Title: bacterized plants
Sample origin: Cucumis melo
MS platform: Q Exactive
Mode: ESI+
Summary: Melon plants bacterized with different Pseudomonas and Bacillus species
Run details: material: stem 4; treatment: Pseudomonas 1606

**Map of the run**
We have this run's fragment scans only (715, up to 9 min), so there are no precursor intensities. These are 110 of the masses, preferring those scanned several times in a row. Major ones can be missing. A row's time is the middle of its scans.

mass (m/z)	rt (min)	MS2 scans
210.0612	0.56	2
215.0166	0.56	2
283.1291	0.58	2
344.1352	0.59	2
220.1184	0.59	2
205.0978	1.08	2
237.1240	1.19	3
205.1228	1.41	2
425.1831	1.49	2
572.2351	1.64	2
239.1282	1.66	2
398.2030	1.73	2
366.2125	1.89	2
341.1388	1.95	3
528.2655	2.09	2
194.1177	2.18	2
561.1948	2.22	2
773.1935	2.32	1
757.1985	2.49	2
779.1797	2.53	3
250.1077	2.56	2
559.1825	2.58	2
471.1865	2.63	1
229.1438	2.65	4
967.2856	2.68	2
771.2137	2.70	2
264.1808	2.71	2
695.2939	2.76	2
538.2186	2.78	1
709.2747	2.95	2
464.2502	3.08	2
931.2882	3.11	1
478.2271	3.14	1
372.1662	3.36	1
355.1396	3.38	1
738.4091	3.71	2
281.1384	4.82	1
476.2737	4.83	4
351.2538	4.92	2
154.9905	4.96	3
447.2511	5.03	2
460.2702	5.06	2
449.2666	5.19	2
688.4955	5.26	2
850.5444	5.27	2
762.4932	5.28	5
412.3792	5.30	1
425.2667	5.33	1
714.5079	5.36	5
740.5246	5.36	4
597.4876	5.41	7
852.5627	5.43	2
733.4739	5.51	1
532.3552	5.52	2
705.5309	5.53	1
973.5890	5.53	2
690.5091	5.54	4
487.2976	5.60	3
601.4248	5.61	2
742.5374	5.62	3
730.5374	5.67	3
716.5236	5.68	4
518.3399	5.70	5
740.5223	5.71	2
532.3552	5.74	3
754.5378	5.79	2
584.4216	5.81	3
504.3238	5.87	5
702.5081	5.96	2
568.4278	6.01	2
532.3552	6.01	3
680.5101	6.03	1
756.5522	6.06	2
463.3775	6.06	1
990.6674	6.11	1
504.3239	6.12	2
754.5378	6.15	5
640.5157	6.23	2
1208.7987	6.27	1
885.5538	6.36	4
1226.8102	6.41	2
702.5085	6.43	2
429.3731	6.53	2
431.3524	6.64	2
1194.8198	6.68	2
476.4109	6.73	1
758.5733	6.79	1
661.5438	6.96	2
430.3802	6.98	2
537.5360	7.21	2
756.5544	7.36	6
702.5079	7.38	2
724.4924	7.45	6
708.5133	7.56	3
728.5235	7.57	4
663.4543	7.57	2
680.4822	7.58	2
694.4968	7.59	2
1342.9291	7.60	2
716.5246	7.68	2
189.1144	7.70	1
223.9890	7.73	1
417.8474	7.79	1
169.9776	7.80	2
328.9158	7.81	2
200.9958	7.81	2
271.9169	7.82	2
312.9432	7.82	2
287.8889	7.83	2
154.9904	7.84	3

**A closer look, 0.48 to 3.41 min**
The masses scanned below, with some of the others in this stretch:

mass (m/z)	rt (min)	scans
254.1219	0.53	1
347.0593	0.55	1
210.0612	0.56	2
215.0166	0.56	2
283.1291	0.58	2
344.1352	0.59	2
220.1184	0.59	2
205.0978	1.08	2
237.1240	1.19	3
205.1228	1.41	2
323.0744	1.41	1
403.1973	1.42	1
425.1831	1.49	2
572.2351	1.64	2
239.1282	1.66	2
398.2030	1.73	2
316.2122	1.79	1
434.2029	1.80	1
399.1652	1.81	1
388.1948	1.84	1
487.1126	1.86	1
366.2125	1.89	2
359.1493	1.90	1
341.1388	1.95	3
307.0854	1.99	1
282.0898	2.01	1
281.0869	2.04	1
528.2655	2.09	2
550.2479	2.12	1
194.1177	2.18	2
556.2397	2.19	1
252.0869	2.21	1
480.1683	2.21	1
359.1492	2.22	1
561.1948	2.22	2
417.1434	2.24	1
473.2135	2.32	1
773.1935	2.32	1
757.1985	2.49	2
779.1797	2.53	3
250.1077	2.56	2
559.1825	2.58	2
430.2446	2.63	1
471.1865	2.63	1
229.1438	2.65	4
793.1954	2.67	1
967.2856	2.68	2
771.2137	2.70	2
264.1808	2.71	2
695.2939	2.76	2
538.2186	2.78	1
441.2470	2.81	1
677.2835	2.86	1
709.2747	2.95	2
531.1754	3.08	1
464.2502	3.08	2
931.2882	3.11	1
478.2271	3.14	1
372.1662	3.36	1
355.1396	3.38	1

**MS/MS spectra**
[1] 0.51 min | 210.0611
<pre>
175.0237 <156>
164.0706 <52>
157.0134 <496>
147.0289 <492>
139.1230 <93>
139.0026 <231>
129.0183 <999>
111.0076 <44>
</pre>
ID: Neutral formula C6H8O7 ([M+NH4]+); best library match Citric acid, SMILES O=C(O)CC(O)(CC(=O)O)C(=O)O. Belongs to Carboxylic acids and derivatives.
Assigned peaks:
111.0076 C5H3O3+
129.0183 C5H5O4+
147.0289 C5H7O5+ loss of CH5NO2
157.0134 C6H5O5+ loss of 2 H2O + NH3
175.0237 C6H7O6+ loss of H2O + NH3

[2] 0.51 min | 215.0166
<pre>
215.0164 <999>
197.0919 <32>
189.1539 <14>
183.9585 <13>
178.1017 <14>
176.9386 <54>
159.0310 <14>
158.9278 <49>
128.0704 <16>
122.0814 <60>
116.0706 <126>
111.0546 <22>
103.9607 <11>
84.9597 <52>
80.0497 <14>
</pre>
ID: Comes out with scan 1, and together they fit one molecule, C6H8O7, as [M+NH4]+ there and [M+Na]+ here. Going by this scan only: Likely inorganic or metal-containing ion. A better scan would help confirm this. (p = 0.78)

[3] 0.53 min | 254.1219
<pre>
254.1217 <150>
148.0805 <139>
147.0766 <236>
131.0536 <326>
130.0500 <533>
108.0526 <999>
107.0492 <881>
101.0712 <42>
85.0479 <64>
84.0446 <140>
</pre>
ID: Likely formula C12H16N2O4 ([M+H]+, ion C12H17N2O4+). (p = 0.88) Likely class: Carboxylic acids and derivatives. The selected precursor is its M+1 isotope peak.

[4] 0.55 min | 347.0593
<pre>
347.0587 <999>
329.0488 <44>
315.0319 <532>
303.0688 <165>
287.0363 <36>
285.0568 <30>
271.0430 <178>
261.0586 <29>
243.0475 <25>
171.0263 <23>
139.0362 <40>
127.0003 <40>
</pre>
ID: Best ion formula, uncertain: C11H16NaO11+. (p = 0.70).
Assigned peaks:
127.0003 C3H4NaO4+
139.0362 C5H8NaO3+
171.0263 C5H8NaO5+
243.0475 C8H12NaO7+
261.0586 C8H14NaO8+ loss of C3H2O3
271.0430 C9H12NaO8+ loss of C2H4O3
287.0363 C9H12NaO9+ loss of C2H4O2
303.0688 C10H16NaO9+ loss of CO2
315.0319 C10H12NaO10+ loss of CH4O
329.0488 C11H14NaO10+ loss of H2O
347.0587 C11H16NaO11+ (precursor)

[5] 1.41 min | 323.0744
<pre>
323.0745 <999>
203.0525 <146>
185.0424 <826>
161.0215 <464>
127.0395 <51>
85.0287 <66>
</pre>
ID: Likely formula C13H16O8 ([M+Na]+, ion C13H16NaO8+). (p = 0.97). Likely class: Organooxygen compounds.
Assigned peaks:
85.0287 C4H5O2+
127.0395 C6H7O3+
161.0215 C7H6NaO3+
185.0424 C6H10NaO5+
203.0525 C6H12NaO6+
323.0745 C13H16NaO8+ (precursor)
Structure candidates for C13H16O8 [M+Na]+, most likely first:
Benzoic acid + 1O, O-Hex, O=C(O)c1ccccc1OC1OC(CO)C(O)C(O)C1O (10%)
glucosyl salicylate, O=C(OC1OC(CO)C(O)C(O)C1O)c1ccccc1O (7%)
other (83%)

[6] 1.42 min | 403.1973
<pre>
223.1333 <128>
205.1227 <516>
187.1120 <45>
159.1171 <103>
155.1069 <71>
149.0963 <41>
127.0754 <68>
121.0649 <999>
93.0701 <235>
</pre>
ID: Likely formula C19H30O9 ([M+H]+, ion C19H31O9+). (p = 0.84).
Assigned peaks:
93.0701 C7H9+
121.0649 C8H9O+
127.0754 C7H11O2+
149.0963 C10H13O+
155.1069 C9H15O2+
159.1171 C12H15+
187.1120 C13H15O+
205.1227 C13H17O2+
223.1333 C13H19O3+

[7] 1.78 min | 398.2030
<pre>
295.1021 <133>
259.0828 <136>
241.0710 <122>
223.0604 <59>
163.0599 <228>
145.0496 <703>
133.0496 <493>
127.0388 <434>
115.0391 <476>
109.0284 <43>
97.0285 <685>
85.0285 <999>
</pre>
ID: [M+NH4]+ of C16H28O10; a weak lead is C=C(C)CCOC1OC(COC2OCC(O)C(O)C2O)C(O)C(O)C1O or something close to it. (p = 0.52). Likely class: Fatty Acyls.
Assigned peaks:
85.0285 C4H5O2+
97.0285 C5H5O2+
109.0284 C6H5O2+
115.0391 C5H7O3+
127.0388 C6H7O3+
133.0496 C5H9O4+
145.0496 C6H9O4+
163.0599 C6H11O5+
295.1021 C11H19O9+
Structure candidates for C16H28O10 [M+NH4]+, most likely first:
C=C(C)CCOC1OC(COC2OCC(O)C(O)C2O)C(O)C(O)C1O (8%)
C=C(C)CCOC1OC(COC2OC(CO)C(O)C2O)C(O)C(O)C1O (5%)
CCC=CCOC1OC(COC2OCC(O)C(O)C2O)C(O)C(O)C1O (5%)
other (82%)

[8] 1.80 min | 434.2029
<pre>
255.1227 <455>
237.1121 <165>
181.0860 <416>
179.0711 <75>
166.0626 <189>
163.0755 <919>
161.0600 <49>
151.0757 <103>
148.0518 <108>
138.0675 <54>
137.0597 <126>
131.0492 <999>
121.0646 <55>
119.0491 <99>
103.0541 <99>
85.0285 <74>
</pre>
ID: [M+NH4]+ of C19H28O10; a weak lead is COc1cc(C=CCO)ccc1OC(CO)COC1OC(CO)C(O)C(O)C1O or something close to it. (p = 0.52).
Assigned peaks:
85.0285 C4H5O2+
103.0541 C8H7+
119.0491 C8H7O+
121.0646 C8H9O+
131.0492 C9H7O+
137.0597 C8H9O2+
148.0518 C9H8O2+•
151.0757 C9H11O2+
161.0600 C10H9O2+
163.0755 C10H11O2+
166.0626 C9H10O3+•
179.0711 C10H11O3+
181.0860 C10H13O3+
237.1121 C13H17O4+
255.1227 C13H19O5+
Structure candidates for C19H28O10 [M+NH4]+, most likely first:
COc1cc(C=CCO)ccc1OC(CO)COC1OC(CO)C(O)C(O)C1O (28%)
COc1cc(C=CCOC(CO)COC2OC(CO)C(O)C(O)C2O)ccc1O (13%)
other (59%)

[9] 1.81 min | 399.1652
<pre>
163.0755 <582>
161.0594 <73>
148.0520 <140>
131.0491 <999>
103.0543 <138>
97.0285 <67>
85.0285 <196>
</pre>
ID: Comes out with scan 8, and together they fit one molecule, C19H28O10, as [M+NH4]+ there and [M+H-H2O]+ here. [M+H-H2O]+ of C19H28O10; a weak lead is COc1cc(C=CCO)ccc1OC(CO)COC1OC(CO)C(O)C(O)C1O or something close to it. (p = 0.51).
Assigned peaks:
85.0285 C4H5O2+
97.0285 C5H5O2+
103.0543 C8H7+
131.0491 C9H7O+
148.0520 C9H8O2+•
161.0594 C10H9O2+
163.0755 C10H11O2+
Structure candidates for C19H28O10 [M+H-H2O]+, most likely first:
COc1cc(C=CCO)ccc1OC(CO)COC1OC(CO)C(O)C(O)C1O (14%)
COc1cc(C=CCOC(CO)COC2OC(CO)C(O)C(O)C2O)ccc1O (4%)
other (82%)

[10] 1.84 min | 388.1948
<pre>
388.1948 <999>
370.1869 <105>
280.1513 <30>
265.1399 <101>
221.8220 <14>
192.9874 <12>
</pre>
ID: Ion formula C16H31NNaO8+; adduct and structure open. This ion alone may not settle the call.

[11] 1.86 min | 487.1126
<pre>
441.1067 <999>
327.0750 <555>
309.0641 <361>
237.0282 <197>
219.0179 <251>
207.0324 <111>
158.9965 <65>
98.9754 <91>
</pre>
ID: Likely metal adduct ion. (p = 0.55)

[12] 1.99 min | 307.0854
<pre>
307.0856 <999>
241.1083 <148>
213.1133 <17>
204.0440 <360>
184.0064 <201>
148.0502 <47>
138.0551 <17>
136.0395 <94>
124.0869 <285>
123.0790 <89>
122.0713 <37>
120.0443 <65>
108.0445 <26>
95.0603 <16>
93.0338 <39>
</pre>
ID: [M+H]+ of C13H14N4O3S, probably Cc1cc(C)nc(NS(=O)(=O)c2ccc(NC=O)cc2)n1. (p = 0.73). Likely class: Benzene and substituted derivatives.
Assigned peaks:
93.0338 C6H5O+
95.0603 C5H7N2+
108.0445 C6H6NO+
120.0443 C7H6NO+
122.0713 C6H8N3+
123.0790 C6H9N3+•
124.0869 C6H10N3+
136.0395 C7H6NO2+
138.0551 C7H8NO2+
148.0502 C7H6N3O+
184.0064 C7H6NO3S+
204.0440 C6H10N3O3S+
213.1133 C12H13N4+ loss of CH2O3S
241.1083 C13H13N4O+ loss of H2O2S
307.0856 C13H15N4O3S+ (precursor)
Structure candidates for C13H14N4O3S [M+H]+, most likely first:
Cc1cc(C)nc(NS(=O)(=O)c2ccc(NC=O)cc2)n1 (73%)
other (27%)

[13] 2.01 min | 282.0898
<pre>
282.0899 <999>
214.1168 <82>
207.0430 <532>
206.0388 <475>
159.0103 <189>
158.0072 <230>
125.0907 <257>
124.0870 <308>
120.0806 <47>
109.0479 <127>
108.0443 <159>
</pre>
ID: Fragments with one fitting formula: 124.0870 C6H10N3+, 120.0806 C8H10N+, 108.0443 C6H6NO+. Formula: undetermined. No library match.

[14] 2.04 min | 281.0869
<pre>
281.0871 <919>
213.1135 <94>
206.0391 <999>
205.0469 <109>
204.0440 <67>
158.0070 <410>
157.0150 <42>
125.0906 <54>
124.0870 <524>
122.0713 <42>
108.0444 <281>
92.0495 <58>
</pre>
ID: Fragments with one fitting formula: 124.0870 C6H10N3+, 108.0444 C6H6NO+, 92.0495 C6H6N+. Formula: undetermined. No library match.

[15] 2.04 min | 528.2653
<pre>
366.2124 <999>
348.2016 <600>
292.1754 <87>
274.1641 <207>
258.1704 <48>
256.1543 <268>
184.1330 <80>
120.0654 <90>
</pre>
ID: Likely formula C22H41NO13 ([M+H]+, ion C22H42NO13+). (p = 0.85).
Assigned peaks:
120.0654 C4H10NO3+
184.1330 C10H18NO2+
256.1543 C13H22NO4+
258.1704 C13H24NO4+
274.1641 C13H24NO5+
292.1754 C13H26NO6+
348.2016 C16H30NO7+
366.2124 C16H32NO8+

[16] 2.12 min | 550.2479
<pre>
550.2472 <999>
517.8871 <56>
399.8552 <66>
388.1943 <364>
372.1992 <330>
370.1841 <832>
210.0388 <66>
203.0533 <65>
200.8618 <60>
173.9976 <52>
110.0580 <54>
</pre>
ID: Elutes with scan 15, and the two masses fit one molecule, C22H41NO13, as [M+H]+ there and [M+Na]+ here. The ion is then C22H41NNaO13+.
Assigned peaks:
110.0580 C4H9NNaO+
203.0533 C6H12NaO6+
370.1841 C16H29NNaO7+
372.1992 C16H31NNaO7+
388.1943 C16H31NNaO8+
550.2472 C22H41NNaO13+ (precursor)

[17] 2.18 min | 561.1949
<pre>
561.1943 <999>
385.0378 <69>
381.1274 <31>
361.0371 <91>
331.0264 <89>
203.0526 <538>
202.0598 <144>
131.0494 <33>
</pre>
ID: [M+Na]+ of C26H34O12; a weak lead is COc1cc(C(OC2OC(CO)C(O)C(O)C2O)C(CO)Oc2ccc(C=CCO)cc2OC)ccc1O or something close to it. (p = 0.52).
Assigned peaks:
131.0494 C9H7O+
202.0598 C10H11NaO3+•
203.0526 C6H12NaO6+
331.0264 C10H12NaO11+
361.0371 C11H14NaO12+
385.0378 C13H14NaO12+
561.1943 C26H34NaO12+ (precursor)
Structure candidates for C26H34O12 [M+Na]+, most likely first:
COc1cc(C(OC2OC(CO)C(O)C(O)C2O)C(CO)Oc2ccc(C=CCO)cc2OC)ccc1O (17%)
COc1ccc(C(OC2OC(CO)C(O)C(O)C2O)C(CO)Oc2ccc(C=CCO)cc2OC)cc1O (4%)
other (79%)

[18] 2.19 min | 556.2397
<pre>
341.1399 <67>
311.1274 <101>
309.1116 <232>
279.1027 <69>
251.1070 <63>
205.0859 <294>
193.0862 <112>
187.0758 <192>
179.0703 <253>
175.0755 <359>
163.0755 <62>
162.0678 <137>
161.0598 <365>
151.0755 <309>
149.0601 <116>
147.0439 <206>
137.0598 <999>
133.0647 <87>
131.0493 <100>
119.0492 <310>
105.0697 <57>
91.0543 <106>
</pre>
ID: Appears at about the same time as scan 17, and the two masses fit one molecule, C26H34O12, as [M+Na]+ there and [M+NH4]+ here. [M+NH4]+ of C26H34O12; a weak lead is COc1cc(C(OC2OC(CO)C(O)C(O)C2O)C(CO)Oc2ccc(C=CCO)cc2OC)ccc1O or something close to it. (p = 0.53).
Assigned peaks:
91.0543 C7H7+
105.0697 C8H9+
119.0492 C8H7O+
131.0493 C9H7O+
133.0647 C9H9O+
137.0598 C8H9O2+
147.0439 C9H7O2+
149.0601 C9H9O2+
151.0755 C9H11O2+
161.0598 C10H9O2+
162.0678 C10H10O2+•
163.0755 C10H11O2+
175.0755 C11H11O2+
179.0703 C10H11O3+
187.0758 C12H11O2+
193.0862 C11H13O3+
205.0859 C12H13O3+
251.1070 C17H15O2+
279.1027 C18H15O3+

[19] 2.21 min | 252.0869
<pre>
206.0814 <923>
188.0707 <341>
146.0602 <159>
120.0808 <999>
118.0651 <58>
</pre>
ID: [M+H]+ of C12H13NO5, probably n-carboxyacetyl-d-phenylalanine, O=C(O)CC(=O)NC(Cc1ccccc1)C(=O)O. (p = 0.75). Likely class: Carboxylic acids and derivatives.
Assigned peaks:
118.0651 C8H8N+
120.0808 C8H10N+ phenylalanine immonium
146.0602 C9H8NO+
188.0707 C11H10NO2+ loss of CH2O2 + H2O
206.0814 C11H12NO3+ loss of CH2O2
Structure candidates for C12H13NO5 [M+H]+, most likely first:
n-carboxyacetyl-d-phenylalanine, O=C(O)CC(=O)NC(Cc1ccccc1)C(=O)O (75%)
other (25%)

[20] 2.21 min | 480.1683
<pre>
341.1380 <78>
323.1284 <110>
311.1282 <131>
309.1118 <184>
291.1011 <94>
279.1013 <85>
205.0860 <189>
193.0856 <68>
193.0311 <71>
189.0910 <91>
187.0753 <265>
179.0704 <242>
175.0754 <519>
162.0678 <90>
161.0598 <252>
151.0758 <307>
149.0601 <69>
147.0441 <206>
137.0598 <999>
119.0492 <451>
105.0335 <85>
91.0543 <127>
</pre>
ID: Best ion formula, uncertain: C23H30NO8S+. (p = 0.79).
Assigned peaks:
91.0543 C7H7+
105.0335 C7H5O+
119.0492 C8H7O+
137.0598 C8H9O2+
147.0441 C9H7O2+
149.0601 C9H9O2+
151.0758 C9H11O2+
161.0598 C10H9O2+
175.0754 C11H11O2+
179.0704 C10H11O3+
187.0753 C12H11O2+
189.0910 C12H13O2+
193.0311 C10H9O2S+
193.0856 C11H13O3+
205.0860 C12H13O3+
279.1013 C18H15O3+
309.1118 C19H17O4+
311.1282 C19H19O4+
323.1284 C20H19O4+
341.1380 C20H21O5+

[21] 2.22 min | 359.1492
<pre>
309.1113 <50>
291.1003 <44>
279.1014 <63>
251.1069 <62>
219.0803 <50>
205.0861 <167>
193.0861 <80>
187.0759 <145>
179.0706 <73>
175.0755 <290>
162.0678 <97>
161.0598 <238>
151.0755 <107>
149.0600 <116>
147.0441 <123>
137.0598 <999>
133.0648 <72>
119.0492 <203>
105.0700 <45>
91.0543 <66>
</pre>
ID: Tentatively COc1cc(C(O)C(CO)Oc2ccc(C=CCO)cc2OC)ccc1O (C20H24O7, [M+H-H2O]+). (p = 0.59).
Assigned peaks:
91.0543 C7H7+
105.0700 C8H9+
119.0492 C8H7O+
133.0648 C9H9O+
137.0598 C8H9O2+
147.0441 C9H7O2+
149.0600 C9H9O2+
151.0755 C9H11O2+
161.0598 C10H9O2+
175.0755 C11H11O2+
179.0706 C10H11O3+
187.0759 C12H11O2+
193.0861 C11H13O3+
205.0861 C12H13O3+
251.1069 C17H15O2+
279.1014 C18H15O3+
309.1113 C19H17O4+
Structure candidates for C20H24O7 [M+H-H2O]+, most likely first:
COc1cc(C(O)C(CO)Oc2ccc(C=CCO)cc2OC)ccc1O (59%)
other (41%)

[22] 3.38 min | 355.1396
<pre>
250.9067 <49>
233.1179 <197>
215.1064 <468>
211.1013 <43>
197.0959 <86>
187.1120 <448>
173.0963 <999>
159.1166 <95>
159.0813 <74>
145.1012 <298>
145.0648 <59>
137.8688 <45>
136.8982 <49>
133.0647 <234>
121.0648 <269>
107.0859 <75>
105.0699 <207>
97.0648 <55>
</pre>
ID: Likely formula C17H22O8 ([M+H]+, ion C17H23O8+). (p = 0.85).
Assigned peaks:
97.0648 C6H9O+
105.0699 C8H9+
107.0859 C8H11+
121.0648 C8H9O+
133.0647 C9H9O+
145.0648 C10H9O+
145.1012 C11H13+
159.0813 C11H11O+
159.1166 C12H15+
173.0963 C12H13O+
187.1120 C13H15O+
197.0959 C14H13O+
215.1064 C14H15O2+
233.1179 C14H17O3+

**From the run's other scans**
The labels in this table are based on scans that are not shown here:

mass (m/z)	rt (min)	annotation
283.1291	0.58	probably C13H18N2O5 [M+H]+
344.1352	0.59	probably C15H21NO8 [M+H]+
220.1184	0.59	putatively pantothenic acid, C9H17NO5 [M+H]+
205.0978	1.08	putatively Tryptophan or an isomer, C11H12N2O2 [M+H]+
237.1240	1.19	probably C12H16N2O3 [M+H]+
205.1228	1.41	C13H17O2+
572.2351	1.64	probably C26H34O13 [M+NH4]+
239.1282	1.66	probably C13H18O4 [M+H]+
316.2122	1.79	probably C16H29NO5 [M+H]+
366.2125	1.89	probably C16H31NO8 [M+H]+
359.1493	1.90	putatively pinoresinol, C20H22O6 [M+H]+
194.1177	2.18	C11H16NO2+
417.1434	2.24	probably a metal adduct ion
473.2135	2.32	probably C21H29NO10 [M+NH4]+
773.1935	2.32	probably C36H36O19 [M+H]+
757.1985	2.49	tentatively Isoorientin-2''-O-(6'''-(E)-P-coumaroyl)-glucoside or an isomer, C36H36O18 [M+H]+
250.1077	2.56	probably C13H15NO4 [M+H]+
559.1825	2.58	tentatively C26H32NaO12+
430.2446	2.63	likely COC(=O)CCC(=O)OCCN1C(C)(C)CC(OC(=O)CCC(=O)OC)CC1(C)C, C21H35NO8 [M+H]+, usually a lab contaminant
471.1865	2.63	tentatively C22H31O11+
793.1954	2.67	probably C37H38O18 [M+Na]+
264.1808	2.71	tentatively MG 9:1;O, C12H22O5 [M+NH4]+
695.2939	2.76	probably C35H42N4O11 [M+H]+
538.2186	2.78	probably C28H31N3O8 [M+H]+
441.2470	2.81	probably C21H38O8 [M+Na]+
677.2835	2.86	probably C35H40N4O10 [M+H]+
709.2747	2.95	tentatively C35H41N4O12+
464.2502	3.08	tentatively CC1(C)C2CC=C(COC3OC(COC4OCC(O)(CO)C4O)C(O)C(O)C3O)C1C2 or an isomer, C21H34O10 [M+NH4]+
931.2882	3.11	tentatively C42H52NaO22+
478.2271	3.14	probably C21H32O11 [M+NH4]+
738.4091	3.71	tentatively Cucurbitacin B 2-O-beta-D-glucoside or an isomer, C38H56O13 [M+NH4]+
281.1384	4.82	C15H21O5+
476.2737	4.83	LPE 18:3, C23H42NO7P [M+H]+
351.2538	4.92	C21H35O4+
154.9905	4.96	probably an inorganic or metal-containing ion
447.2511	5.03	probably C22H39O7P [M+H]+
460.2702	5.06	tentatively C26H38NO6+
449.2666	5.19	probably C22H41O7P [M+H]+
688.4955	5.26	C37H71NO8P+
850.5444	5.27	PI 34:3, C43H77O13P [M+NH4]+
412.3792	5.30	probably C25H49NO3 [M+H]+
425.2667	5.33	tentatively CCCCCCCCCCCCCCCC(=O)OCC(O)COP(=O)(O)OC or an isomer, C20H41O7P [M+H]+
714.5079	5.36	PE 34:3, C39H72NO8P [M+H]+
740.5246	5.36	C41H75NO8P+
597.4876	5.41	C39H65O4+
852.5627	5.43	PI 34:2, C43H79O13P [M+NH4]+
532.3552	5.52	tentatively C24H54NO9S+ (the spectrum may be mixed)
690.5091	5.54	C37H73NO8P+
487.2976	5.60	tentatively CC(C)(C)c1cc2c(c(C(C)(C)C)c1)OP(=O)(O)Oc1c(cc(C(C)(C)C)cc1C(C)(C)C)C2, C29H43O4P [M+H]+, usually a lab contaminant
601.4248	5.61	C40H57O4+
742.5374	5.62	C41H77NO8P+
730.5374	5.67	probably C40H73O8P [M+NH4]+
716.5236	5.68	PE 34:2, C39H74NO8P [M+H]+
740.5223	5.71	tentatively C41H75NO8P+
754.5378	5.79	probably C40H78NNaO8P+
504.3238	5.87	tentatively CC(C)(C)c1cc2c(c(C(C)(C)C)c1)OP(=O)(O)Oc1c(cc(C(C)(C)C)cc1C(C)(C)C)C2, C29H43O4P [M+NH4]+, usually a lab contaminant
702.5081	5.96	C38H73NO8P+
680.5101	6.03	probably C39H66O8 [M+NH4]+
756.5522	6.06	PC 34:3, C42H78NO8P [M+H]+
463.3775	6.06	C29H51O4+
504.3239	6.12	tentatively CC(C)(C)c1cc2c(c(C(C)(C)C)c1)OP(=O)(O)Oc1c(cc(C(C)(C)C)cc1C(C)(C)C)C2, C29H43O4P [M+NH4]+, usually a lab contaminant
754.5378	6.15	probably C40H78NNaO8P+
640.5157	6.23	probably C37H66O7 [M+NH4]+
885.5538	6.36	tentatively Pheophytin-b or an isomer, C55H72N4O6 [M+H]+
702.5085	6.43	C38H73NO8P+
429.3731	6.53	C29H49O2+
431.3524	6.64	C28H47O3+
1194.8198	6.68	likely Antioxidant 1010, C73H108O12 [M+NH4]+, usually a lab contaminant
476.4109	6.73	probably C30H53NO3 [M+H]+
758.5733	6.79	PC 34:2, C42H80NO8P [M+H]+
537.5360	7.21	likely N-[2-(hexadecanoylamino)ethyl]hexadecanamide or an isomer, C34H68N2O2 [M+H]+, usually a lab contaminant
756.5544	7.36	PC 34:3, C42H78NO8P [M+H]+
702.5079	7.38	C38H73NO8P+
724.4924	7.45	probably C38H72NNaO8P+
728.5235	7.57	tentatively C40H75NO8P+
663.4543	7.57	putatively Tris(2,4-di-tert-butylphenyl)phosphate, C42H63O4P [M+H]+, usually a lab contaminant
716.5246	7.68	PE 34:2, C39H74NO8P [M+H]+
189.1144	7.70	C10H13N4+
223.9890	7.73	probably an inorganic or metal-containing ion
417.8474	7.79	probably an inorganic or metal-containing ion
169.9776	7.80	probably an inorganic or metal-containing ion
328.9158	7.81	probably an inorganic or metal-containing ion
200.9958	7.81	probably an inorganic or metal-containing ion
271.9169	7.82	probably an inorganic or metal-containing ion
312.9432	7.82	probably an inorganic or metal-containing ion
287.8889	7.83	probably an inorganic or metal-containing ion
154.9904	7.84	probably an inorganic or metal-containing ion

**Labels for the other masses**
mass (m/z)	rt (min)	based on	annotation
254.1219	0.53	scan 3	perhaps an isotope peak of C12H17N2O4+
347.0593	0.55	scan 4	tentatively C11H16NaO11+
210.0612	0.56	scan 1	putatively Citric acid, C6H8O7 [M+NH4]+
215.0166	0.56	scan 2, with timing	probably [M+Na]+ of the molecule that gives 210.0612 (putatively Citric acid)
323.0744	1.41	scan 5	probably C13H16O8 [M+Na]+
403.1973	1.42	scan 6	probably C19H30O9 [M+H]+
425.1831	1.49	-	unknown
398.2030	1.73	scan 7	tentatively C=C(C)CCOC1OC(COC2OCC(O)C(O)C2O)C(O)C(O)C1O or an isomer, C16H28O10 [M+NH4]+
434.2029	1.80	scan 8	tentatively COc1cc(C=CCO)ccc1OC(CO)COC1OC(CO)C(O)C(O)C1O or an isomer, C19H28O10 [M+NH4]+
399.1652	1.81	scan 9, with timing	probably [M+H-H2O]+ of the molecule that gives 434.2029 (tentatively COc1cc(C=CCO)ccc1OC(CO)COC1OC(CO)C(O)C(O)C1O or an isomer)
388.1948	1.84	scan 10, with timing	probably [M+Na]+ of the molecule that gives 366.2125 (C16H31NO8)
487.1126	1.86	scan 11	probably a metal adduct ion
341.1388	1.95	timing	probably [M+H-H2O]+ of the molecule that gives 359.1493 (putatively pinoresinol)
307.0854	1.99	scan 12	likely Cc1cc(C)nc(NS(=O)(=O)c2ccc(NC=O)cc2)n1, C13H14N4O3S [M+H]+
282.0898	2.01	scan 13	unknown
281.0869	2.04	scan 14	unknown
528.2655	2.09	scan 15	probably C22H41NO13 [M+H]+
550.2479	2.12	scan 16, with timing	probably [M+Na]+ of the molecule that gives 528.2655 (C22H41NO13)
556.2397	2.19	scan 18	tentatively COc1cc(C(OC2OC(CO)C(O)C(O)C2O)C(CO)Oc2ccc(C=CCO)cc2OC)ccc1O or an isomer, C26H34O12 [M+NH4]+
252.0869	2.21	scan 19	likely n-carboxyacetyl-d-phenylalanine, C12H13NO5 [M+H]+
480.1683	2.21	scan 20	tentatively C23H30NO8S+
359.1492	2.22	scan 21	tentatively COc1cc(C(O)C(CO)Oc2ccc(C=CCO)cc2OC)ccc1O, C20H24O7 [M+H-H2O]+
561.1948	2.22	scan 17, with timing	probably [M+Na]+ of the molecule that gives 556.2397 (C26H34O12)
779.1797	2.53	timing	probably [M+Na]+ of the molecule that gives 757.1985 (C36H36O18)
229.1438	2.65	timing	probably [M+H-H2O]+ of the molecule that gives 264.1808 (tentatively MG 9:1;O)
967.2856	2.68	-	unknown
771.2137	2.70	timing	probably [M+H]+ of the molecule that gives 793.1954 (C37H38O18)
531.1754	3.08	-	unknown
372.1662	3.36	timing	probably [M+NH4]+ of the molecule that gives 355.1396 (C17H22O8)
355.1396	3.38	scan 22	probably C17H22O8 [M+H]+
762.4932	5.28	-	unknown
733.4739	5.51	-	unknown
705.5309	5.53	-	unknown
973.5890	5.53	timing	probably [2M+H]+ of the molecule that gives 487.2976 (C29H43O4P), usually a lab contaminant
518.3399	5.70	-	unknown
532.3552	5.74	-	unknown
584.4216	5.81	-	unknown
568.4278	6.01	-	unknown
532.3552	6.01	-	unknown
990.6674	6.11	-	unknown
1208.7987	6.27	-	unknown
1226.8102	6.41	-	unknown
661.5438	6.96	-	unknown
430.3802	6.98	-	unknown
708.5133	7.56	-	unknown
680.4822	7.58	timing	probably [M+NH4]+ of the molecule that gives 663.4543 (putatively Tris(2,4-di-tert-butylphenyl)phosphate), usually a lab contaminant
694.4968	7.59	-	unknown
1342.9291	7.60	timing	probably [2M+NH4]+ of the molecule that gives 663.4543 (putatively Tris(2,4-di-tert-butylphenyl)phosphate), usually a lab contaminant

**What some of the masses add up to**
- At 0.56 min, 2 masses probably come from one molecule, putatively Citric acid (C6H8O7): 210.0612 [M+NH4]+ and 215.0166 [M+Na]+.
- At 1.80 min, 2 masses probably come from one molecule, tentatively COc1cc(C=CCO)ccc1OC(CO)COC1OC(CO)C(O)C(O)C1O or an isomer (C19H28O10): 434.2029 [M+NH4]+ and 399.1652 [M+H-H2O]+.
- At 1.89 min, 2 masses probably come from one molecule, C16H31NO8: 366.2125 [M+H]+ and 388.1948 [M+Na]+.
- At 1.90 min, 2 masses probably come from one molecule, putatively pinoresinol (C20H22O6): 359.1493 [M+H]+ and 341.1388 [M+H-H2O]+.
- At 2.09 min, 2 masses probably come from one molecule, C22H41NO13: 528.2655 [M+H]+ and 550.2479 [M+Na]+.
- At 2.19 min, 2 masses probably come from one molecule, tentatively COc1cc(C(OC2OC(CO)C(O)C(O)C2O)C(CO)Oc2ccc(C=CCO)cc2OC)ccc1O or an isomer (C26H34O12): 556.2397 [M+NH4]+ and 561.1948 [M+Na]+.
- At 2.49 min, 2 masses probably come from one molecule, tentatively Isoorientin-2''-O-(6'''-(E)-P-coumaroyl)-glucoside or an isomer (C36H36O18): 757.1985 [M+H]+ and 779.1797 [M+Na]+.
- At 2.67 min, 2 masses probably come from one molecule, C37H38O18: 793.1954 [M+Na]+ and 771.2137 [M+H]+.
- At 2.71 min, 2 masses probably come from one molecule, tentatively MG 9:1;O (C12H22O5): 264.1808 [M+NH4]+ and 229.1438 [M+H-H2O]+.
- At 3.38 min, 2 masses probably come from one molecule, C17H22O8: 355.1396 [M+H]+ and 372.1662 [M+NH4]+.
- At 5.60 min, 2 masses probably come from one molecule, tentatively CC(C)(C)c1cc2c(c(C(C)(C)C)c1)OP(=O)(O)Oc1c(cc(C(C)(C)C)cc1C(C)(C)C)C2 (C29H43O4P), usually a lab contaminant: 487.2976 [M+H]+ and 973.5890 [2M+H]+.
- At 7.57 min, 3 masses probably come from one molecule, putatively Tris(2,4-di-tert-butylphenyl)phosphate (C42H63O4P), usually a lab contaminant: 663.4543 [M+H]+, 680.4822 [M+NH4]+ and 1342.9291 [2M+NH4]+.